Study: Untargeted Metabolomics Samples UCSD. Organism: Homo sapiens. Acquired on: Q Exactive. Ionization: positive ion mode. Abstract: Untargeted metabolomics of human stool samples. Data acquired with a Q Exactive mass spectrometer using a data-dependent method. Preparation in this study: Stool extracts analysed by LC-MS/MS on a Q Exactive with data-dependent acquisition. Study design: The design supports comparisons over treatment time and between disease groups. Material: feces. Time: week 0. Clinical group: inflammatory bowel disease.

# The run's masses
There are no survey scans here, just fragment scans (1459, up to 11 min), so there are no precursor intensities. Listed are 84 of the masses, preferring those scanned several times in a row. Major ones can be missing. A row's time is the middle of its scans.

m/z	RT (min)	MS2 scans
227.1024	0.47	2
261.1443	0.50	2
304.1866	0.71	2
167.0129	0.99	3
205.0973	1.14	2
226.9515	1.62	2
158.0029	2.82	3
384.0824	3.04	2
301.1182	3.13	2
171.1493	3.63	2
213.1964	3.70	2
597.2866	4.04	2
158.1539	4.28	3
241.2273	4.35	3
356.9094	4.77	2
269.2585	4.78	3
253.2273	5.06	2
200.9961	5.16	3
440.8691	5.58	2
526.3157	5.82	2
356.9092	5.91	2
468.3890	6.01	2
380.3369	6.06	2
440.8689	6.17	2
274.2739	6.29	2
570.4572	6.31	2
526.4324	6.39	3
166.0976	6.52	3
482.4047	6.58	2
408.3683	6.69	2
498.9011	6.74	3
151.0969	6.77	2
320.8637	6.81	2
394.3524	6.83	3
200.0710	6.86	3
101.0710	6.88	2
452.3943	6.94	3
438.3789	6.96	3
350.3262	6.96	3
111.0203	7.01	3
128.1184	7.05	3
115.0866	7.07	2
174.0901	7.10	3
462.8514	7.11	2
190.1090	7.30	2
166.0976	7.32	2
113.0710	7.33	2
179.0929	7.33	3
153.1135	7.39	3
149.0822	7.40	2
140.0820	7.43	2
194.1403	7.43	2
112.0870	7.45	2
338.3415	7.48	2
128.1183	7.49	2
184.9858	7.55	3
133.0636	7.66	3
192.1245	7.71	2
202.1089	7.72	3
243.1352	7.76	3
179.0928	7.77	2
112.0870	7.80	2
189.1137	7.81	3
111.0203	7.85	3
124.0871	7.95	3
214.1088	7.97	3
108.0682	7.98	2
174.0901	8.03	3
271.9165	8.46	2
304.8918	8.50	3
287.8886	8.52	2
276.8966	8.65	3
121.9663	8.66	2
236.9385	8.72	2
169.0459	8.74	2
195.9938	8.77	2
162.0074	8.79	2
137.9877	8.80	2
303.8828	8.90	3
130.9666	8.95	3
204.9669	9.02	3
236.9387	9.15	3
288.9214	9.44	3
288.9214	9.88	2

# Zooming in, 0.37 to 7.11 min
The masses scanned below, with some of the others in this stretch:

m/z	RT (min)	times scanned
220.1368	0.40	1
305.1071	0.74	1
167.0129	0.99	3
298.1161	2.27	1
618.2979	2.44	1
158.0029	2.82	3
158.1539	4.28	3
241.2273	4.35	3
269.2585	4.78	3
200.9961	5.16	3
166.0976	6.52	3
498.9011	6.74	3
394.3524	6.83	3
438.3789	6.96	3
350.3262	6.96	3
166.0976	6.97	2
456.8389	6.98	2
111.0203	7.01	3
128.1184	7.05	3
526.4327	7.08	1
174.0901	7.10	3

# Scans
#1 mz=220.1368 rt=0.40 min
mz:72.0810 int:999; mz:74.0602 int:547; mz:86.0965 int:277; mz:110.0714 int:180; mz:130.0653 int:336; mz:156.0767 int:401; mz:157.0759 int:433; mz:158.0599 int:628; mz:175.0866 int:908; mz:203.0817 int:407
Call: Small ions: 86.0965 C5H12N+, 74.0602 C3H8NO+, 72.0810 C4H10N+. Formula: undetermined. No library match.

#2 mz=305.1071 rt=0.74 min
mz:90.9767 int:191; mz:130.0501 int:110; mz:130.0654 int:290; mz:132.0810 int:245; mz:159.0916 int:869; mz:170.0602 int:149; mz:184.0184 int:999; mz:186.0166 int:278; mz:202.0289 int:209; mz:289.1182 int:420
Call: Small ions: 159.0916 C10H11N2+, 132.0810 C9H10N+, 130.0654 C9H8N+. Formula: undetermined. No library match.

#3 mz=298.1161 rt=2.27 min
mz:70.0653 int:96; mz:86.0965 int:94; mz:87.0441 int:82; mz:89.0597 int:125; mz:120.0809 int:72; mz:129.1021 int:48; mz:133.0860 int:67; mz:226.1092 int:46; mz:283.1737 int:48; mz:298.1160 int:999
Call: C14H17N3NaO3+; most likely C14H17N3O3 as [M+Na]+. No structure assigned. Another ion of the same compound would help confirm this.
Assigned peaks:
70.0653 C4H8N+
86.0965 C5H12N+
87.0441 C4H7O2+
120.0809 C8H10N+
129.1021 C6H13N2O+
226.1092 C14H14N2O+•
298.1160 precursor

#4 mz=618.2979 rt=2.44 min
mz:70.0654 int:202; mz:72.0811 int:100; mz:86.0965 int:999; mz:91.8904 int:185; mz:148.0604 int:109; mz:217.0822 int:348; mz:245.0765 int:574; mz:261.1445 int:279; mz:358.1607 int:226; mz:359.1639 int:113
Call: Small ions: 148.0604 C5H10NO4+, 86.0965 C5H12N+, 72.0811 C4H10N+, 70.0654 C4H8N+. Formula: undetermined. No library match.

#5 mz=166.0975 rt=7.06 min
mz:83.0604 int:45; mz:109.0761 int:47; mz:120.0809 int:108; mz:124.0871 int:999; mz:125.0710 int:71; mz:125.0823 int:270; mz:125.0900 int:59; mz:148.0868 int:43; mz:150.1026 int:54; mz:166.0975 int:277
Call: C8H12N3O+; most likely C8H11N3O as [M+H]+. No structure assigned.
Assigned peaks:
83.0604 C4H7N2+ loss of C4H5NO
109.0761 C6H9N2+ loss of C2H3NO
124.0871 C6H10N3+ loss of C2H2O
125.0710 C6H9N2O+ loss of C2H3N
148.0868 C8H10N3+ loss of H2O
166.0975 precursor
Candidates for C8H11N3O [M+H]+, with the chance of each:
9% N-(2,5-dimethylpyrimidin-4-yl)acetamide, CC(=O)Nc1nc(C)ncc1C (in silico)
4% CC(=O)Nc1cnc(C)nc1C (in silico)
4% CC(=O)Nc1nc(C)cnc1C (in silico)
83% something else

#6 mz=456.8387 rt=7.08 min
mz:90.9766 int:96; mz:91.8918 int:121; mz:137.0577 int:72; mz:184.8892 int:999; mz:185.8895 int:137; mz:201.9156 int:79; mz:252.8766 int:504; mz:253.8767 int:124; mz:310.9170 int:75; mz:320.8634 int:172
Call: Reads as inorganic or metal-containing ion.

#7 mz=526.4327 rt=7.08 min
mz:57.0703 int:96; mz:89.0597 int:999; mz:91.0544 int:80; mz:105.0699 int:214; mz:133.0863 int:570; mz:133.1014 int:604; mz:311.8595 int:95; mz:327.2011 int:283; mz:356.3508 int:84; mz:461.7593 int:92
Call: C27H60NO8+; most likely C27H56O8 as [M+NH4]+. No structure assigned. This scan alone may not settle the call.
Assigned peaks:
57.0703 C4H9+
91.0544 C7H7+
105.0699 C8H9+
133.1014 C10H13+
327.2011 C14H31O8+
Candidates for C27H56O8 [M+NH4]+, with the chance of each:
14% CCCCCCCCCCCCCOCCOCCOCCOCCOCCOCCOCCO
7% CCCCCCCCCCCC(C)OCCOCCOCCOCCOCCOCCOCCO (in silico)
79% something else

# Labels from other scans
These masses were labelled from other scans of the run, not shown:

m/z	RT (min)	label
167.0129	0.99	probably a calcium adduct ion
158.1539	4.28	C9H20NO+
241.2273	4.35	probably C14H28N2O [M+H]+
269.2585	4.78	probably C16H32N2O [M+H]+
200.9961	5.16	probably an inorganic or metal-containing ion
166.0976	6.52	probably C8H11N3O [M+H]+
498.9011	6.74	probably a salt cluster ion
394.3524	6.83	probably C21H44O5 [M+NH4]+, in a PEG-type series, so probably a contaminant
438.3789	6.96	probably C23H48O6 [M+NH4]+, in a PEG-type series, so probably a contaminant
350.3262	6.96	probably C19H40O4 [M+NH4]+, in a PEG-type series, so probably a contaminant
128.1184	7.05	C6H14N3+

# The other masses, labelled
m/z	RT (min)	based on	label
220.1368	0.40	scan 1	unknown
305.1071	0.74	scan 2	unknown
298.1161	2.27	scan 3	probably C14H17N3O3 [M+Na]+
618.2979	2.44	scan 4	unknown
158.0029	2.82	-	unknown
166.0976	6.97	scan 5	probably C8H11N3O [M+H]+
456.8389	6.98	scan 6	probably an inorganic or metal-containing ion
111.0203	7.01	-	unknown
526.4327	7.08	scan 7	probably C27H56O8 [M+NH4]+, in a PEG-type series, so probably a contaminant
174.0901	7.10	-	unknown